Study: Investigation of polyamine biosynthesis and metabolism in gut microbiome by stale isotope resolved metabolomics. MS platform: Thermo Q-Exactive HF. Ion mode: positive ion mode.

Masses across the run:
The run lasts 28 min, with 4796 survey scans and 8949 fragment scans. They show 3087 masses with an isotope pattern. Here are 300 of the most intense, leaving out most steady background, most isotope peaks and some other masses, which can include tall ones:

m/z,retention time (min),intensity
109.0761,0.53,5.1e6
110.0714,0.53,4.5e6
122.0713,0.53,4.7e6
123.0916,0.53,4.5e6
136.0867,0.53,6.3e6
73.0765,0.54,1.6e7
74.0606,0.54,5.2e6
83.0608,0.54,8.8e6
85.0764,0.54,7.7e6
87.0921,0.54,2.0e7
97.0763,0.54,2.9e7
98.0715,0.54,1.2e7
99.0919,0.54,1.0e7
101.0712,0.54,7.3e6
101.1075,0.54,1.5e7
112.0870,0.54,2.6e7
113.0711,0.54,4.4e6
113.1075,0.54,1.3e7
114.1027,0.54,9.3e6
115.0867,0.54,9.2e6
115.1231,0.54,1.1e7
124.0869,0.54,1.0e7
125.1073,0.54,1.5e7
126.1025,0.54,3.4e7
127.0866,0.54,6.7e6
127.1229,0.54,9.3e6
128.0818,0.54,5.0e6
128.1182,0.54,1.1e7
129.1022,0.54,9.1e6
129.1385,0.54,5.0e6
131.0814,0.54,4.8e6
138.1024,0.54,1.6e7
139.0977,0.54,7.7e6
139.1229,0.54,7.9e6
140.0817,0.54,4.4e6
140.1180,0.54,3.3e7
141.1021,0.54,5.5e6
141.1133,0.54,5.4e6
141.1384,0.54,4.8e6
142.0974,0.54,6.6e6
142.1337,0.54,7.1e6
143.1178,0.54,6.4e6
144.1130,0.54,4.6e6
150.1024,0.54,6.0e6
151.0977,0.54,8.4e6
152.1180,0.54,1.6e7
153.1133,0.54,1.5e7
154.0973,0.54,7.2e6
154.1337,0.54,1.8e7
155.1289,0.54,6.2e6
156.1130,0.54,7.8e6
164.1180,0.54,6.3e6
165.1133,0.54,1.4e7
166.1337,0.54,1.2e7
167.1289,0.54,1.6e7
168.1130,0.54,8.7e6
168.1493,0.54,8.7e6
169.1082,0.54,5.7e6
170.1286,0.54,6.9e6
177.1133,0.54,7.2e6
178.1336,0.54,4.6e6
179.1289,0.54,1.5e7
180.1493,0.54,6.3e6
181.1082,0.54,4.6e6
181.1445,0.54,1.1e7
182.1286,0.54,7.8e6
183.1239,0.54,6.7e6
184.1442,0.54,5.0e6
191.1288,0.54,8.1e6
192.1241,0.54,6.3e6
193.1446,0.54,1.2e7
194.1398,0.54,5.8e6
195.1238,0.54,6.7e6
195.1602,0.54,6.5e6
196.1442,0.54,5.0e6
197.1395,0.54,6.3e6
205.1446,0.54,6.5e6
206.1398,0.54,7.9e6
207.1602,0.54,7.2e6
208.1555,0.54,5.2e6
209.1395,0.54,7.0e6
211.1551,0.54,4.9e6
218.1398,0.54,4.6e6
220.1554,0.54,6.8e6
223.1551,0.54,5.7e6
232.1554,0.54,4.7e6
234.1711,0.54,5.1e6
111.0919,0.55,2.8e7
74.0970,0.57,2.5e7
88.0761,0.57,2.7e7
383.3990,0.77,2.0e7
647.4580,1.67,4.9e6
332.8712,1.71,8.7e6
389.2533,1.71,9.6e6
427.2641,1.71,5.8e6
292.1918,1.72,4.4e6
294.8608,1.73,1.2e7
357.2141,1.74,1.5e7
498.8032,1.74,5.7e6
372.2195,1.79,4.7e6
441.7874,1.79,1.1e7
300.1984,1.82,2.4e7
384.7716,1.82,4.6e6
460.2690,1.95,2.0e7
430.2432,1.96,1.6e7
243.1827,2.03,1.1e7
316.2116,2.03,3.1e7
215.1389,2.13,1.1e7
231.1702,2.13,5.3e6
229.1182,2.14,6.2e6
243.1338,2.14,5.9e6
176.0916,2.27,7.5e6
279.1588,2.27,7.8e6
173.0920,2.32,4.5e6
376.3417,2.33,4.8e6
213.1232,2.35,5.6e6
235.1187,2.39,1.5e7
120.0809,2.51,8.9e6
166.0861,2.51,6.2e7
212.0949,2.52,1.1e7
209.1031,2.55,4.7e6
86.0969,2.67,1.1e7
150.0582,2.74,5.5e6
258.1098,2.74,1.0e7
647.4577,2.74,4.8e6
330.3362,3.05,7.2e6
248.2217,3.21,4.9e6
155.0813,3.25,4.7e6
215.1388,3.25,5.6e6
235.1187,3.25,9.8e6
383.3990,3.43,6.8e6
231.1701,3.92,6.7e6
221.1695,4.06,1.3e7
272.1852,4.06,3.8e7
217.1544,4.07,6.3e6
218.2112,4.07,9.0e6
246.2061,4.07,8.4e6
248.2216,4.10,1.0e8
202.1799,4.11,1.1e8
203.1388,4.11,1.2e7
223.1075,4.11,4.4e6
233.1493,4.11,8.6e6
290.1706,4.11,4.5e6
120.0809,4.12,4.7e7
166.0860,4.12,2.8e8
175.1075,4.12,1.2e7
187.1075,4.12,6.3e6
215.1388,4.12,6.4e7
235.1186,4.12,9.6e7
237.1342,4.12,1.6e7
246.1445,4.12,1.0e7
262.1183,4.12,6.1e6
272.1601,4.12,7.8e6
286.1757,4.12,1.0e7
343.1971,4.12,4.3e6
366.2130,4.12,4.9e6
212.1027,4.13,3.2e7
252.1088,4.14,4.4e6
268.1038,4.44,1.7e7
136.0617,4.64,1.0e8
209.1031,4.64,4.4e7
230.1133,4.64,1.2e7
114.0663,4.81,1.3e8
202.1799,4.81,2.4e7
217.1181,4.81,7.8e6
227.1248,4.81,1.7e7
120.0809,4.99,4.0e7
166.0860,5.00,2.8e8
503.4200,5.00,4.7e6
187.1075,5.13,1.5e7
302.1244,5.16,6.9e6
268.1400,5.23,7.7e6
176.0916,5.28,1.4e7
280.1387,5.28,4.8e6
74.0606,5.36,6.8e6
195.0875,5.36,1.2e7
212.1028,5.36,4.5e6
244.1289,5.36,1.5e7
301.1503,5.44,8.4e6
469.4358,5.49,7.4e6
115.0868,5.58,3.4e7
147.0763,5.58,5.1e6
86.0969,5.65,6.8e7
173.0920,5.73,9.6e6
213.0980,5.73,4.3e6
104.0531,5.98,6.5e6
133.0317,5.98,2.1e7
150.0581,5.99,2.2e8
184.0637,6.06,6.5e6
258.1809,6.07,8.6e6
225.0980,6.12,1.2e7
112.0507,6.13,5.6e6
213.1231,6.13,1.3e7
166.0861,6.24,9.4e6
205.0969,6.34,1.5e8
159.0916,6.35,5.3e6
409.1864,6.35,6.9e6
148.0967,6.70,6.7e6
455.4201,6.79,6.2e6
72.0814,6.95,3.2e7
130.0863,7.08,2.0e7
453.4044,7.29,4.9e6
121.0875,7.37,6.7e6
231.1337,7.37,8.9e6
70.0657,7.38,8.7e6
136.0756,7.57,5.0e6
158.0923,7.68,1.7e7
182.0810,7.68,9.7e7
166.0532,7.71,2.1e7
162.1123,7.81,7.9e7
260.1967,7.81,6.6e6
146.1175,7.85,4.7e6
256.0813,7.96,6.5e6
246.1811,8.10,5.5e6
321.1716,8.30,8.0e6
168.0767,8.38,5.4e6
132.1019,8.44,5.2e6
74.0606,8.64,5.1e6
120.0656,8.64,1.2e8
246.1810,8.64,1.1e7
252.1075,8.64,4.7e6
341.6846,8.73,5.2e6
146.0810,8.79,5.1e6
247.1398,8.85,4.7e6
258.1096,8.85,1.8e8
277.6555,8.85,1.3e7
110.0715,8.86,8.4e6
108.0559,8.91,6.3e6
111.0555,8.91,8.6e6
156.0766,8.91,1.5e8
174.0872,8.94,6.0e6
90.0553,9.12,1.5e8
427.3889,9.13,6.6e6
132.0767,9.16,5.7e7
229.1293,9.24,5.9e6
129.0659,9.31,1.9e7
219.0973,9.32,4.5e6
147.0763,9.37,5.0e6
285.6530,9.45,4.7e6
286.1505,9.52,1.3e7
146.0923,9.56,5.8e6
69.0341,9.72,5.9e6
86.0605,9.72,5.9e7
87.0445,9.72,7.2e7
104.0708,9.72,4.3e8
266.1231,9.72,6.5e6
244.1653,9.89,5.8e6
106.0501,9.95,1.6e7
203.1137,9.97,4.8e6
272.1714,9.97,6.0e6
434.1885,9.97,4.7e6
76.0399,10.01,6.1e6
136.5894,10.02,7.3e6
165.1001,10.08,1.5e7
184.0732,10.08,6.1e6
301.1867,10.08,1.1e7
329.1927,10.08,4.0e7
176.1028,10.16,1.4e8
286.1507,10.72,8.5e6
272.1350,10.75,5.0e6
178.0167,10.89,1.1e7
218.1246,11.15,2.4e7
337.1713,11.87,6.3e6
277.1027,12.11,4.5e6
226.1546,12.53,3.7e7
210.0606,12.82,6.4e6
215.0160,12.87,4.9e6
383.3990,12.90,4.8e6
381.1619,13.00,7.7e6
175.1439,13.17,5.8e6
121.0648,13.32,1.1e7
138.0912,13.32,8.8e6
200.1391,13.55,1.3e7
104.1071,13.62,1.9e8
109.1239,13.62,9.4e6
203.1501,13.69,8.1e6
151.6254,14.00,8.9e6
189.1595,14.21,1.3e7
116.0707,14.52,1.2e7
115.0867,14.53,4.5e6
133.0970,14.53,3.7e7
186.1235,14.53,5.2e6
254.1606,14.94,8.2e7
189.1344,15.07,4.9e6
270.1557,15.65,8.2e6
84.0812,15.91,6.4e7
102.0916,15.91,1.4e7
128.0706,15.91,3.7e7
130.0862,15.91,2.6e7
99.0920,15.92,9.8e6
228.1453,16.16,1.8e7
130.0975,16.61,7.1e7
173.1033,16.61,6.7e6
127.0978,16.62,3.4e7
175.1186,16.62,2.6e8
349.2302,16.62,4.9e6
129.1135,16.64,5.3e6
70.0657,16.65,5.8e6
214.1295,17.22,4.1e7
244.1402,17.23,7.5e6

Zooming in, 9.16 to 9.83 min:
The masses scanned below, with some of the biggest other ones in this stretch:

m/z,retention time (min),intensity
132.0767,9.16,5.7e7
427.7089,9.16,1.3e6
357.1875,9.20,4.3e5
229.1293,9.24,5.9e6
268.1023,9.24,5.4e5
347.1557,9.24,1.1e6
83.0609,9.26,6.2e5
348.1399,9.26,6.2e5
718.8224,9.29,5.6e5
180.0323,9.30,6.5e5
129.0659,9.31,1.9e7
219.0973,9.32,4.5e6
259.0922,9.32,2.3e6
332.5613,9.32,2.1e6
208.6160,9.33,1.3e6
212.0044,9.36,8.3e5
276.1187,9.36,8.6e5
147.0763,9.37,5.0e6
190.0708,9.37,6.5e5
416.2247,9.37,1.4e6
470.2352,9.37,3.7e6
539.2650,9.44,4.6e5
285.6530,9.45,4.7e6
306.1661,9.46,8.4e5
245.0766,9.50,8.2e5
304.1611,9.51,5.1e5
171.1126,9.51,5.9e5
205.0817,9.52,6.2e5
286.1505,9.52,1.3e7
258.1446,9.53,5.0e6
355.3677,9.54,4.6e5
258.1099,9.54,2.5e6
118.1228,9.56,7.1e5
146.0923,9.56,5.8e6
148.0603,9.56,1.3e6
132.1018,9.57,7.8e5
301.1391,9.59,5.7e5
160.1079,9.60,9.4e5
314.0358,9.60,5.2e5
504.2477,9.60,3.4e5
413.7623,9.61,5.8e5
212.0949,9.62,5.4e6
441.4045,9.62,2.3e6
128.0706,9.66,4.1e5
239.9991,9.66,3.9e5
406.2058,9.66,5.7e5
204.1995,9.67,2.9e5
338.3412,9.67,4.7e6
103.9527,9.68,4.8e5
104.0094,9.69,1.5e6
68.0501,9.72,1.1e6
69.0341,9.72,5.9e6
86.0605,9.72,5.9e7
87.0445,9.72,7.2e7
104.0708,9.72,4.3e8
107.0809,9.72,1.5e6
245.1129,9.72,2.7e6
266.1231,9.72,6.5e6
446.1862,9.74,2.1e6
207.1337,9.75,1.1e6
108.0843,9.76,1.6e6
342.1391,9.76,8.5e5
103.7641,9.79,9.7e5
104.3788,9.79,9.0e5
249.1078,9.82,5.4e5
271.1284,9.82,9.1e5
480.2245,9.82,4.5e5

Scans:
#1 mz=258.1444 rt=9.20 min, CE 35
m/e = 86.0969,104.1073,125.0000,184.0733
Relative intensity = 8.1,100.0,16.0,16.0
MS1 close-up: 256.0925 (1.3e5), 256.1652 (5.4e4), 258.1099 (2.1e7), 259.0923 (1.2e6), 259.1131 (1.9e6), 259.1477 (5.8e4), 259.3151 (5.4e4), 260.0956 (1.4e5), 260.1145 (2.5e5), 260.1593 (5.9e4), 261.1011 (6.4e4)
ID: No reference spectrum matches. Formula candidates: C11H20N3O4+ 0.94. Under C11H20N3O4+: peaks explained: 104.1073 C5H14NO+, 86.0969 C5H12N+. The spectrum may be mixed.

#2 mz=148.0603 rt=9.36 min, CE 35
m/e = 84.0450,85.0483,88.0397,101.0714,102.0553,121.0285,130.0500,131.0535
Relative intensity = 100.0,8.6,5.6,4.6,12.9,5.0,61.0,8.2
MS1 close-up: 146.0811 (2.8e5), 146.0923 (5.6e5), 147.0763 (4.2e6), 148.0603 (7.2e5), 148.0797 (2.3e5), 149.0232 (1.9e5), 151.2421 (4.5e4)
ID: [M+H]+, C5H9NO4, NC(CCC(=O)O)C(=O)O, glutamic acid [level 2]. (Organic acids and derivatives / Carboxylic acids and derivatives).
Annotated peaks:
- m/z 84.0450 C4H6NO+ loss of CH2O2 + H2O
- m/z 102.0553 C4H8NO2+ loss of CH2O2
- m/z 130.0500 C5H8NO3+ loss of H2O

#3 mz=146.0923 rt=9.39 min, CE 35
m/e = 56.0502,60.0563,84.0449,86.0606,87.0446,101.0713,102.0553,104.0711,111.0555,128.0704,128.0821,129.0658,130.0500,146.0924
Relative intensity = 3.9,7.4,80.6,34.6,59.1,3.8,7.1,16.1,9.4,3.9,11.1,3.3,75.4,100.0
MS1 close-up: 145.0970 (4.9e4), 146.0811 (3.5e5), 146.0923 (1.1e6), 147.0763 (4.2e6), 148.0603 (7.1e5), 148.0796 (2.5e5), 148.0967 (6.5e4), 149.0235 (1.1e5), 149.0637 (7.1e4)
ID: Likely formula C5H11N3O2 ([M+H]+, ion C5H12N3O2+). Estimated probability 0.98. Likely class: Carboxylic acids and derivatives.
Annotated peaks:
- m/z 56.0502 C3H6N+ loss of C2H6N2O2
- m/z 84.0449 C4H6NO+ loss of CH6N2O
- m/z 86.0606 C4H8NO+ loss of CH4N2O
- m/z 87.0446 C4H7O2+ loss of CH5N3
- m/z 101.0713 C4H9N2O+ loss of CH3NO
- m/z 102.0553 C4H8NO2+ loss of CH4N2
- m/z 104.0711 C4H10NO2+ loss of CH2N2
- m/z 111.0555 C5H7N2O+ loss of H2O + NH3
- m/z 128.0821 C5H10N3O+ loss of H2O
- m/z 129.0658 C5H9N2O2+ loss of NH3
- m/z 146.0924 C5H12N3O2+ precursor
Candidates for C5H11N3O2 [M+H]+, with the chance of each:
- 4-guanidinobutanoic acid, NC(N)=NCCCC(=O)O, p=0.38
- other, p=0.62

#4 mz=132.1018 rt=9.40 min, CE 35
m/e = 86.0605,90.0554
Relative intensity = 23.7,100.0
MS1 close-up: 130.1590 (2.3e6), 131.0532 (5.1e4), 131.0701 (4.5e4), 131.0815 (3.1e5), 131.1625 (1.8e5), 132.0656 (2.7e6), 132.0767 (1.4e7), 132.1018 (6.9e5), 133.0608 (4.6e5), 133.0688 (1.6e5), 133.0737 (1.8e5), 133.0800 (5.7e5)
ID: Likely formula C6H13NO2 ([M+H]+, ion C6H14NO2+). Estimated probability 0.95. Likely class: Carboxylic acids and derivatives.
Annotated peaks:
- m/z 86.0605 C4H8NO+ loss of C2H6O
- m/z 90.0554 C3H8NO2+ loss of C3H6

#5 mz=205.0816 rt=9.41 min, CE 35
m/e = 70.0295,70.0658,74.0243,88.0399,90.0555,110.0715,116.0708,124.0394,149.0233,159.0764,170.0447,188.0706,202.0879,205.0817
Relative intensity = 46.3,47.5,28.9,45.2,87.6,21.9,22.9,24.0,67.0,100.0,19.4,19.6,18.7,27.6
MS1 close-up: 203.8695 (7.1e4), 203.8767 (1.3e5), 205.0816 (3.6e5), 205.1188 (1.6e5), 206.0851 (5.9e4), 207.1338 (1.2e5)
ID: Likely formula C7H12N2O5 ([M+H]+, ion C7H13N2O5+). Estimated probability 0.97.
Annotated peaks:
- m/z 70.0295 C3H4NO+ loss of C4H9NO4
- m/z 70.0658 C4H8N+ loss of C3H5NO5
- m/z 74.0243 C2H4NO2+ loss of C5H9NO3
- m/z 88.0399 C3H6NO2+ loss of C4H7NO3
- m/z 90.0555 C3H8NO2+ loss of C4H5NO3
- m/z 116.0708 C5H10NO2+ loss of C2H3NO3
- m/z 124.0394 C6H6NO2+
- m/z 159.0764 C6H11N2O3+ loss of CH2O2
- m/z 170.0447 C7H8NO4+ loss of H2O + NH3
- m/z 205.0817 C7H13N2O5+ precursor
Candidates for C7H12N2O5 [M+H]+, with the chance of each:
- aspartylalanine, CC(NC(=O)C(N)CC(=O)O)C(=O)O, p=0.11
- beta-aspartyl-alanine, CC(NC(=O)CC(N)C(=O)O)C(=O)O, p=0.04
- other, p=0.85

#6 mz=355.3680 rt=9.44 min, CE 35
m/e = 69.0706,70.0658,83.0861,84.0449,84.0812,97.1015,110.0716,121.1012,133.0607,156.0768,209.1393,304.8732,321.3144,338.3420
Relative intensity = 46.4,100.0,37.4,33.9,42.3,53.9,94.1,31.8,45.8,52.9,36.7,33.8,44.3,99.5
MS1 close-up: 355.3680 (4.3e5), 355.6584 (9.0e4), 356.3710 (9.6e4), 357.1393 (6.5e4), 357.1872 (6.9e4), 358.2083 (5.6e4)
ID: Likely formula C22H43NO ([M+NH4]+, ion C22H47N2O+).

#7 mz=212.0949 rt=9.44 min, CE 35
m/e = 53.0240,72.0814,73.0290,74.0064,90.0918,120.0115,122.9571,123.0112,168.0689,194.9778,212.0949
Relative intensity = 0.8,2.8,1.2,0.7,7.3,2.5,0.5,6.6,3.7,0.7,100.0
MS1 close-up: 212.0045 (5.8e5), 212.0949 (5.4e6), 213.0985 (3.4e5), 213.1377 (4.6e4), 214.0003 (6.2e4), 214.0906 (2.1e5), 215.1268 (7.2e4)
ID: Composition C7H18NO4S+; not identified further. Estimated probability 1.00. Likely class: Organic sulfonic acids and derivatives.
Annotated peaks:
- m/z 72.0814 C4H10N+ loss of C3H8O4S
- m/z 73.0290 C3H5O2+
- m/z 74.0064 C2H4NS+
- m/z 90.0918 C4H12NO+ loss of C3H6O3S
- m/z 123.0112 C3H7O3S+ loss of C4H11NO
- m/z 168.0689 C5H14NO3S+ loss of C2H4O
- m/z 212.0949 C7H18NO4S+ precursor

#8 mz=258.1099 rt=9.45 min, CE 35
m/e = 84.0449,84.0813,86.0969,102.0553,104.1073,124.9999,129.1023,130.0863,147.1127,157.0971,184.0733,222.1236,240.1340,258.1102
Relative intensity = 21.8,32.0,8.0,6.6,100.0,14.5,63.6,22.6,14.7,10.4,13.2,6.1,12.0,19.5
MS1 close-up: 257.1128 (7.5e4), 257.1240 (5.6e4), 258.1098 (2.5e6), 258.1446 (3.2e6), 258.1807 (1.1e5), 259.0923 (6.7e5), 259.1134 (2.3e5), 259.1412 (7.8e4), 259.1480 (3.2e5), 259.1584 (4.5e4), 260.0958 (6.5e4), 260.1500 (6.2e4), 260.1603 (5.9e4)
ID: Composition C8H21NO6P+; not identified further. Estimated probability 0.99. Likely class: Glycerophospholipids.
Annotated peaks:
- m/z 84.0449 C4H6NO+
- m/z 84.0813 C5H10N+
- m/z 86.0969 C5H12N+ loss of C3H9O6P
- m/z 102.0553 C4H8NO2+
- m/z 104.1073 C5H14NO+ loss of C3H7O5P
- m/z 124.9999 C2H6O4P+ loss of C6H15NO2
- m/z 130.0863 C6H12NO2+
- m/z 184.0733 C5H15NO4P+ loss of C3H6O2
- m/z 258.1102 C8H21NO6P+ precursor

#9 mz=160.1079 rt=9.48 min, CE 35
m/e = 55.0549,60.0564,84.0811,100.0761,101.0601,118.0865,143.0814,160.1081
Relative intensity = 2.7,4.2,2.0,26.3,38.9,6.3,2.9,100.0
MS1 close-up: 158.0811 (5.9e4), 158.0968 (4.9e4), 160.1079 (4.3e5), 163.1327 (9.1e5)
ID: Likely formula C6H13N3O2 ([M+H]+, ion C6H14N3O2+). Estimated probability 1.00.
Annotated peaks:
- m/z 55.0549 C4H7+ loss of C2H7N3O2
- m/z 84.0811 C5H10N+ loss of CH4N2O2
- m/z 100.0761 C5H10NO+ loss of CH4N2O
- m/z 101.0601 C5H9O2+ loss of CH5N3
- m/z 118.0865 C5H12NO2+ loss of CH2N2
- m/z 143.0814 C6H11N2O2+ loss of NH3
- m/z 160.1081 C6H14N3O2+ precursor
Candidates for C6H13N3O2 [M+H]+, with the chance of each:
- delta-guanidinovaleric acid, N=C(N)NCCCCC(=O)O, p=0.21
- other, p=0.79

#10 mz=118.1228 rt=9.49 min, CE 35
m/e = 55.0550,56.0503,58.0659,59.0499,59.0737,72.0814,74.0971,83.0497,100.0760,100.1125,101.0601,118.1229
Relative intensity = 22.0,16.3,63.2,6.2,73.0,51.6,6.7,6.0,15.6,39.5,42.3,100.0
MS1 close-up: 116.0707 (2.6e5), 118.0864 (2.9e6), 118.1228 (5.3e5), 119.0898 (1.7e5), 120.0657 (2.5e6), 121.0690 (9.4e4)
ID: Composition C6H16NO+; not identified further. Estimated probability 1.00. Likely class: Organonitrogen compounds.
Annotated peaks:
- m/z 55.0550 C4H7+
- m/z 56.0503 C3H6N+
- m/z 58.0659 C3H8N+ loss of C3H8O
- m/z 59.0499 C3H7O+ loss of C3H9N
- m/z 72.0814 C4H10N+ loss of C2H6O
- m/z 74.0971 C4H12N+ loss of C2H4O
- m/z 100.1125 C6H14N+ loss of H2O
- m/z 118.1229 C6H16NO+ precursor

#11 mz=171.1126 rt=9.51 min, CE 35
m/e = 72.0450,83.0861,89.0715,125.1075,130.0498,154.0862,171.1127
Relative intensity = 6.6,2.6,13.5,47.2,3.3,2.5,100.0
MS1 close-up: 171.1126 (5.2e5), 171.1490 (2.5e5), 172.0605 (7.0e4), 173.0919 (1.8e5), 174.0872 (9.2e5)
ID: Likely formula C8H14N2O2 ([M+H]+, ion C8H15N2O2+). Estimated probability 0.84. Likely class: Carboxylic acids and derivatives.
Annotated peaks:
- m/z 72.0450 C3H6NO+ loss of C5H9NO
- m/z 83.0861 C6H11+ loss of C2H4N2O2
- m/z 89.0715 C3H9N2O+ loss of C5H6O
- m/z 125.1075 C7H13N2+ loss of CH2O2
- m/z 154.0862 C8H12NO2+ loss of NH3
- m/z 171.1127 C8H15N2O2+ precursor

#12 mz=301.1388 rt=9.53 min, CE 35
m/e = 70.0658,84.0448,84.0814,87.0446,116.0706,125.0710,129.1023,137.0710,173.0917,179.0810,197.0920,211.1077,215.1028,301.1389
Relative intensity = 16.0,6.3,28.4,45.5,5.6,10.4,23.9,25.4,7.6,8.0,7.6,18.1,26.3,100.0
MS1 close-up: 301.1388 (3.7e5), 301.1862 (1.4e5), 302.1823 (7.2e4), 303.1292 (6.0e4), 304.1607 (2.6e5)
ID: Tentative composition C13H21N2O6+. This spectrum alone may not be enough to confirm it. Estimated probability 0.81.
Annotated peaks:
- m/z 70.0658 C4H8N+
- m/z 84.0448 C4H6NO+
- m/z 84.0814 C5H10N+
- m/z 87.0446 C4H7O2+
- m/z 116.0706 C5H10NO2+ loss of C8H11NO4
- m/z 125.0710 C6H9N2O+ loss of C7H12O5
- m/z 129.1023 C6H13N2O+ loss of C7H8O5
- m/z 137.0710 C7H9N2O+ loss of C6H12O5
- m/z 173.0917 C7H13N2O3+ loss of C6H8O3
- m/z 179.0810 C9H11N2O2+ loss of C4H10O4
- m/z 197.0920 C9H13N2O3+ loss of C4H8O3
- m/z 211.1077 C10H15N2O3+ loss of C3H6O3
- m/z 215.1028 C9H15N2O4+ loss of C4H6O2
- m/z 301.1389 C13H21N2O6+ precursor

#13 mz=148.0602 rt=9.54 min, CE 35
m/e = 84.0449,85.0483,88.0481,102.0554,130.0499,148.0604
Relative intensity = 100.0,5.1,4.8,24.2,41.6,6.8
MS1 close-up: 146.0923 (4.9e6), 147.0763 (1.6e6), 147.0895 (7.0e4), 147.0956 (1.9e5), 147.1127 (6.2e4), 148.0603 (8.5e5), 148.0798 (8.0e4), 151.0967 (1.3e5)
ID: Level 2: glutamic acid | C5H9NO4 | [M+H]+ | NC(CCC(=O)O)C(=O)O. (Carboxylic acids and derivatives).
Annotated peaks:
- m/z 84.0449 C4H6NO+ loss of CH2O2 + H2O
- m/z 102.0554 C4H8NO2+ loss of CH2O2
- m/z 130.0499 C5H8NO3+ loss of H2O
- m/z 148.0604 C5H10NO4+ precursor

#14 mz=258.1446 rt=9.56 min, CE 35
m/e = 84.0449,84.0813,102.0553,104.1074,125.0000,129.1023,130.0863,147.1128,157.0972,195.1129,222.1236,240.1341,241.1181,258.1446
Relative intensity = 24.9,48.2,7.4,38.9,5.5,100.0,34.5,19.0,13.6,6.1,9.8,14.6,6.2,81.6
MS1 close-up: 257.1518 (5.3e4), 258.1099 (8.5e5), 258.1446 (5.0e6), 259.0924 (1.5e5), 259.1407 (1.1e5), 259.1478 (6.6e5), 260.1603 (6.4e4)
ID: Composition C11H20N3O4+; not identified further. Estimated probability 1.00. Likely class: Carboxylic acids and derivatives.
Annotated peaks:
- m/z 84.0449 C4H6NO+ loss of C7H14N2O3
- m/z 84.0813 C5H10N+ loss of C6H10N2O4
- m/z 102.0553 C4H8NO2+ loss of C7H12N2O2
- m/z 104.1074 C5H14NO+ loss of C6H6N2O3
- m/z 129.1023 C6H13N2O+ loss of C5H7NO3
- m/z 130.0863 C6H12NO2+ loss of C5H8N2O2
- m/z 147.1128 C6H15N2O2+ loss of C5H5NO2
- m/z 157.0972 C7H13N2O2+ loss of C4H7NO2
- m/z 195.1129 C10H15N2O2+ loss of CH5NO2
- m/z 222.1236 C11H16N3O2+ loss of 2 H2O
- m/z 240.1341 C11H18N3O3+ loss of H2O
- m/z 241.1181 C11H17N2O4+ loss of NH3
- m/z 258.1446 C11H20N3O4+ precursor

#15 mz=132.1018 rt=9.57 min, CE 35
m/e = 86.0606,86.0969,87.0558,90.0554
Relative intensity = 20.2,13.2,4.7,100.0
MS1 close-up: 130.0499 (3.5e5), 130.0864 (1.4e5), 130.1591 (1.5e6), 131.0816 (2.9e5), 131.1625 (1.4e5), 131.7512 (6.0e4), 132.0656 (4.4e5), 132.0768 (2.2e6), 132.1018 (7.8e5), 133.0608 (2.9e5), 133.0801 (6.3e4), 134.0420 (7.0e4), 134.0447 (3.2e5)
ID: Likely formula C6H13NO2 ([M+H]+, ion C6H14NO2+). Estimated probability 0.97. Likely class: Carboxylic acids and derivatives.
Annotated peaks:
- m/z 86.0606 C4H8NO+ loss of C2H6O
- m/z 86.0969 C5H12N+ loss of CH2O2
- m/z 90.0554 C3H8NO2+ loss of C3H6
Candidates for C6H13NO2 [M+H]+, with the chance of each:
- 2-(propan-2-ylamino)propanoic acid, CC(C)NC(C)C(=O)O, p=0.05
- Leucine, CC(C)CC(N)C(=O)O, p=0.05
- other, p=0.90

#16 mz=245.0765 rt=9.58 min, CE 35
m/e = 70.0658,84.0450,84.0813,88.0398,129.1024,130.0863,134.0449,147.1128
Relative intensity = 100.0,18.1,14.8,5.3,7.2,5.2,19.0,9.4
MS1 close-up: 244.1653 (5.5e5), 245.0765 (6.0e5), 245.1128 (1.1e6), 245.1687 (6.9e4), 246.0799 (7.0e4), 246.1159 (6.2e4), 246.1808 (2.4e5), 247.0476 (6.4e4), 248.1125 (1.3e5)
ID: Likely formula C9H12N2O6 ([M+H]+, ion C9H13N2O6+). Estimated probability 0.88. The spectrum may be mixed.
Annotated peaks:
- m/z 70.0658 C4H8N+ loss of C5H5NO6
- m/z 84.0450 C4H6NO+ loss of C5H7NO5
- m/z 84.0813 C5H10N+ loss of C4H3NO6
- m/z 88.0398 C3H6NO2+ loss of C6H7NO4
- m/z 129.1024 C6H13N2O+ loss of C3O5
- m/z 130.0863 C6H12NO2+ loss of C3HNO4
- m/z 134.0449 C4H8NO4+ loss of C5H5NO2
Candidates, with the chance of each:
- PyroGlu-Asp, O=C(O)CC(NC(=O)C1CCC(=O)N1)C(=O)O as [M+H]+, p=0.50
- NC(CCC(=O)O)C(=O)NC(CC(=O)O)C(=O)O as [M+H-H2O]+, p=0.04
- other, p=0.46

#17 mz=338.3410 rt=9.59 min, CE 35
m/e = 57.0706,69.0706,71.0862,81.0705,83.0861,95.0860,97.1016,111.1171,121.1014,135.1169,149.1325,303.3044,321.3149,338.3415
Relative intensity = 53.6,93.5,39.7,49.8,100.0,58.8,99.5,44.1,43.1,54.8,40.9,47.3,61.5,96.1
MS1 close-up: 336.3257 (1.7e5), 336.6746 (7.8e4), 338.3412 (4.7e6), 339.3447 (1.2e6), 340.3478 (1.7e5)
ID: Composition C22H44NO+; not identified further. Estimated probability 1.00. Likely class: Fatty Acyls.
Annotated peaks:
- m/z 57.0706 C4H9+
- m/z 69.0706 C5H9+
- m/z 71.0862 C5H11+
- m/z 81.0705 C6H9+
- m/z 83.0861 C6H11+
- m/z 95.0860 C7H11+
- m/z 97.1016 C7H13+
- m/z 111.1171 C8H15+
- m/z 121.1014 C9H13+
- m/z 135.1169 C10H15+
- m/z 149.1325 C11H17+
- m/z 303.3044 C22H39+ loss of H2O + NH3
- m/z 321.3149 C22H41O+ loss of NH3
- m/z 338.3415 C22H44NO+ precursor

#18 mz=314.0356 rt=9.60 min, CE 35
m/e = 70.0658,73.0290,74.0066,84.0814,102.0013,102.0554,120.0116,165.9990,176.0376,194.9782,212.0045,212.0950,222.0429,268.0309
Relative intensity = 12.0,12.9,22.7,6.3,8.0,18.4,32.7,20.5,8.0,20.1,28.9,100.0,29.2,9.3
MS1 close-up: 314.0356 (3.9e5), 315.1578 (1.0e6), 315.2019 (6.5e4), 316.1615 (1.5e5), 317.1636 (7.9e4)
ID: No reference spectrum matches. No formula scored well. Fragments with one fitting formula: 102.0554 C4H8NO2+, 84.0814 C5H10N+, 73.0290 C3H5O2+, 70.0658 C4H8N+.

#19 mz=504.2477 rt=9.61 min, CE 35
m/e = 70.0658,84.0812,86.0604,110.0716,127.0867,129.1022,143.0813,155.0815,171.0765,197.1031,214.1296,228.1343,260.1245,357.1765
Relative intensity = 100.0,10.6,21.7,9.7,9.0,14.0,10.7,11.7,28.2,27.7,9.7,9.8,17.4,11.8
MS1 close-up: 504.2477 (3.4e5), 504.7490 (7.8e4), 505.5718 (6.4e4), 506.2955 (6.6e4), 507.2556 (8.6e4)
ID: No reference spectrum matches. Formula candidates: C21H38N5O7S+ 0.10. Fragments with one fitting formula: 171.0765 C7H11N2O3+, 143.0813 C6H11N2O2+, 127.0867 C6H11N2O+, 110.0716 C5H8N3+, 86.0604 C4H8NO+, 84.0812 C5H10N+, 70.0658 C4H8N+. Commonly read as 70.0658 (proline immonium), though other structures fit.

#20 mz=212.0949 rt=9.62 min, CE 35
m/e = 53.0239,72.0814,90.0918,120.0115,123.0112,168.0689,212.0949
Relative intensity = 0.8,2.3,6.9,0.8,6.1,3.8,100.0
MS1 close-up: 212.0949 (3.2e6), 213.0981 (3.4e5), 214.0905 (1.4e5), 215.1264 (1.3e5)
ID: Composition C7H18NO4S+; not identified further. Estimated probability 1.00. Likely class: Organic sulfonic acids and derivatives.
Annotated peaks:
- m/z 72.0814 C4H10N+ loss of C3H8O4S
- m/z 90.0918 C4H12NO+ loss of C3H6O3S
- m/z 123.0112 C3H7O3S+ loss of C4H11NO
- m/z 168.0689 C5H14NO3S+ loss of C2H4O
- m/z 212.0949 C7H18NO4S+ precursor

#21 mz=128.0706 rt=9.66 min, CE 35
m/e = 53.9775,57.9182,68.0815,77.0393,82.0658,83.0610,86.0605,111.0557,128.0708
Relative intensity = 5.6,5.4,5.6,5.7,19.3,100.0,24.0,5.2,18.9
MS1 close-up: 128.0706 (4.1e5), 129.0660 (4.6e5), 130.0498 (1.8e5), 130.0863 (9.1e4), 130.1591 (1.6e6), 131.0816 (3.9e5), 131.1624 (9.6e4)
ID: Composition C6H10NO2+; not identified further. Much of the strong signal is not assigned to this ion.

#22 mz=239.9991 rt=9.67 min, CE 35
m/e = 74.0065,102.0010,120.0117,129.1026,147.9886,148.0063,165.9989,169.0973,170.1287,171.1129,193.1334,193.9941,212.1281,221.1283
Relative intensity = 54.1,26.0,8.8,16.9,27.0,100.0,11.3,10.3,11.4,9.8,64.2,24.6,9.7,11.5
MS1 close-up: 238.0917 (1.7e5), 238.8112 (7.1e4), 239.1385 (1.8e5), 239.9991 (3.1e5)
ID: Tentative composition C6H10NO5S2+. Estimated probability 0.63.
Annotated peaks:
- m/z 74.0065 C2H4NS+ loss of C4H6O5S
- m/z 102.0010 C3H4NOS+ loss of C3H6O4S
- m/z 120.0117 C3H6NO2S+ loss of C3H4O3S
- m/z 147.9886 C4H6NOS2+ loss of C2H4O4
- m/z 148.0063 C4H6NO3S+ loss of C2H4O2S
- m/z 165.9989 C4H8NO2S2+ loss of C2H2O3
- m/z 193.9941 C5H8NO3S2+ loss of CH2O2

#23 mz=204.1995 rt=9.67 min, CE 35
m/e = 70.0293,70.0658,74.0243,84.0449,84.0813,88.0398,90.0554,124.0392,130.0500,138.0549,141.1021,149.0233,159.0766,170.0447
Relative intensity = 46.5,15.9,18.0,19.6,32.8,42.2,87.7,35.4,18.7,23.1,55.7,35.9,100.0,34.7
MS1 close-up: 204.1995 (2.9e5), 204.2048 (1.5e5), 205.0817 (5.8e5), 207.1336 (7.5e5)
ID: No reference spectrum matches. No formula scored well.

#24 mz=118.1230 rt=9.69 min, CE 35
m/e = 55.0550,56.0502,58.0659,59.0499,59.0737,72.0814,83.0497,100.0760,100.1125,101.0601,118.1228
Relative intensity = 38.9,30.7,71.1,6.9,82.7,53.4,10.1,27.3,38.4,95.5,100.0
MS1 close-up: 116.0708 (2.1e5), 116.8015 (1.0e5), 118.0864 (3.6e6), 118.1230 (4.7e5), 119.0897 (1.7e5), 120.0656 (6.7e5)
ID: Composition C6H16NO+; not identified further. Estimated probability 1.00. Likely class: Organonitrogen compounds. The spectrum may be mixed.
Annotated peaks:
- m/z 55.0550 C4H7+
- m/z 56.0502 C3H6N+
- m/z 58.0659 C3H8N+ loss of C3H8O
- m/z 59.0499 C3H7O+ loss of C3H9N
- m/z 72.0814 C4H10N+ loss of C2H6O
- m/z 100.1125 C6H14N+ loss of H2O
- m/z 118.1228 C6H16NO+ precursor

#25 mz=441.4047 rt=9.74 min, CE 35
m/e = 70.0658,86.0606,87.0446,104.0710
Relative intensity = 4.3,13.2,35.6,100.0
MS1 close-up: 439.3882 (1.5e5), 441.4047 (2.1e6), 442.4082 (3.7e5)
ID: Tentative composition C26H53N2O3+. Estimated probability 0.66.
Annotated peaks:
- m/z 70.0658 C4H8N+
- m/z 86.0606 C4H8NO+
- m/z 87.0446 C4H7O2+
- m/z 104.0710 C4H10NO2+

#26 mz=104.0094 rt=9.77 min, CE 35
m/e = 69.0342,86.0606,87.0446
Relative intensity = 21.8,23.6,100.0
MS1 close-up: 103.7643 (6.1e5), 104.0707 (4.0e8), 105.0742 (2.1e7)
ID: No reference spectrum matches. No formula scored well. The spectrum may be mixed.

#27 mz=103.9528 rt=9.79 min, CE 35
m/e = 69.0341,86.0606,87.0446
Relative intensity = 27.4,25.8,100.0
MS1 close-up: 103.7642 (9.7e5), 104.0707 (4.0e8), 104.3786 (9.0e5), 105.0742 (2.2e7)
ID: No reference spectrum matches. No formula scored well. The spectrum may be mixed.

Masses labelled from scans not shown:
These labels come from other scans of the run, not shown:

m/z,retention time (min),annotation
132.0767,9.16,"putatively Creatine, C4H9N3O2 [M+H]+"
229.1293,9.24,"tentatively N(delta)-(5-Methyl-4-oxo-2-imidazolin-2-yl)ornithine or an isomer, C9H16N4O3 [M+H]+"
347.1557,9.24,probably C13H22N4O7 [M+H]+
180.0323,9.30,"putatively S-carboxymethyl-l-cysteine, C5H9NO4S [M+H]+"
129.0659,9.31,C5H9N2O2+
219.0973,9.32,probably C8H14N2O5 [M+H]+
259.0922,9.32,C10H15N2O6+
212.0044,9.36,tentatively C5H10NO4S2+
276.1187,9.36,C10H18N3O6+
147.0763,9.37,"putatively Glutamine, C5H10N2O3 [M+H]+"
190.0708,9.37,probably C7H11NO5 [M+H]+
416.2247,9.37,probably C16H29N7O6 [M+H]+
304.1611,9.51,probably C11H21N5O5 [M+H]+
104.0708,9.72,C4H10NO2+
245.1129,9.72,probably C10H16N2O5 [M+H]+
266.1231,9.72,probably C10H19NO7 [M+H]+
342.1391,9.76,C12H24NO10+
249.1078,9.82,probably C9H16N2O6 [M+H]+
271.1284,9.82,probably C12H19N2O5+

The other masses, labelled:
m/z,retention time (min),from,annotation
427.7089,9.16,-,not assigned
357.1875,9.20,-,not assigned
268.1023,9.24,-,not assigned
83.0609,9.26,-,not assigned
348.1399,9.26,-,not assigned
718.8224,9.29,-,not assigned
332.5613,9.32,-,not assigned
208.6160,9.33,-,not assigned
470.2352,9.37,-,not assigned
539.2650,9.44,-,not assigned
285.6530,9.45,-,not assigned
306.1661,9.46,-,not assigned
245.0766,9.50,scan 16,probably C9H12N2O6 [M+H]+ (the spectrum may be mixed)
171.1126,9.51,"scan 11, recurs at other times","probably C8H14N2O2 [M+H]+ (perhaps background, or a peak's tail)"
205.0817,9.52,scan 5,probably C7H12N2O5 [M+H]+
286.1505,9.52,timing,probably [M+H-H2O]+ of the molecule that gives 304.1611 (C11H21N5O5)
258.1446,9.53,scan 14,C11H20N3O4+
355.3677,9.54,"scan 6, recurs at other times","probably C22H43NO [M+NH4]+ (perhaps background, or a peak's tail)"
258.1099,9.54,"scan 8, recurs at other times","C8H21NO6P+ (perhaps background, or a peak's tail)"
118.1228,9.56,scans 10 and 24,C6H16NO+
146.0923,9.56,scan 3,probably C5H11N3O2 [M+H]+
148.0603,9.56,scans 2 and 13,"putatively glutamic acid, C5H9NO4 [M+H]+"
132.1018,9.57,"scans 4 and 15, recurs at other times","probably C6H13NO2 [M+H]+ (perhaps background, or a peak's tail)"
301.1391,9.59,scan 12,tentatively C13H21N2O6+
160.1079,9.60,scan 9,probably C6H13N3O2 [M+H]+
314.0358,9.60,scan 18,not assigned
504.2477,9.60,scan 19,not assigned
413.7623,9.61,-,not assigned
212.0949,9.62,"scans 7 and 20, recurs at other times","C7H18NO4S+ (perhaps background, or a peak's tail)"
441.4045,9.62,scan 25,tentatively C26H53N2O3+
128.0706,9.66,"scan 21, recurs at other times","probably C6H10NO2+ (the spectrum may be mixed) (perhaps background, or a peak's tail)"
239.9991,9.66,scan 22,tentatively C6H10NO5S2+
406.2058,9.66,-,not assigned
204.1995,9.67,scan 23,not assigned
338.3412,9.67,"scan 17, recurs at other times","C22H44NO+ (perhaps background, or a peak's tail)"
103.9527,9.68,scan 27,not assigned
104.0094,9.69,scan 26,not assigned
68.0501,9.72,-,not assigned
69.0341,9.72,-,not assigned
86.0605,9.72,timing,probably [M+H-H2O]+ of the molecule that gives 104.0708 (C4H9NO2)
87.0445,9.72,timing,probably [M+H-NH3]+ of the molecule that gives 104.0708 (C4H9NO2)
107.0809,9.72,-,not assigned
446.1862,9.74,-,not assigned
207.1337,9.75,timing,probably [2M+H]+ of the molecule that gives 104.0708 (C4H9NO2)
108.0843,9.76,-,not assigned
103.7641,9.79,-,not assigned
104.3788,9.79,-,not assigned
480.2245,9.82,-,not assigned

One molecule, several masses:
- At 9.51 min, 2 masses probably come from one molecule, C11H21N5O5: 304.1611 [M+H]+ and 286.1505 [M+H-H2O]+.
- At 9.72 min, 4 masses probably come from one molecule, C4H9NO2: 104.0708 [M+H]+, 86.0605 [M+H-H2O]+, 207.1337 [2M+H]+ and 87.0445 [M+H-NH3]+.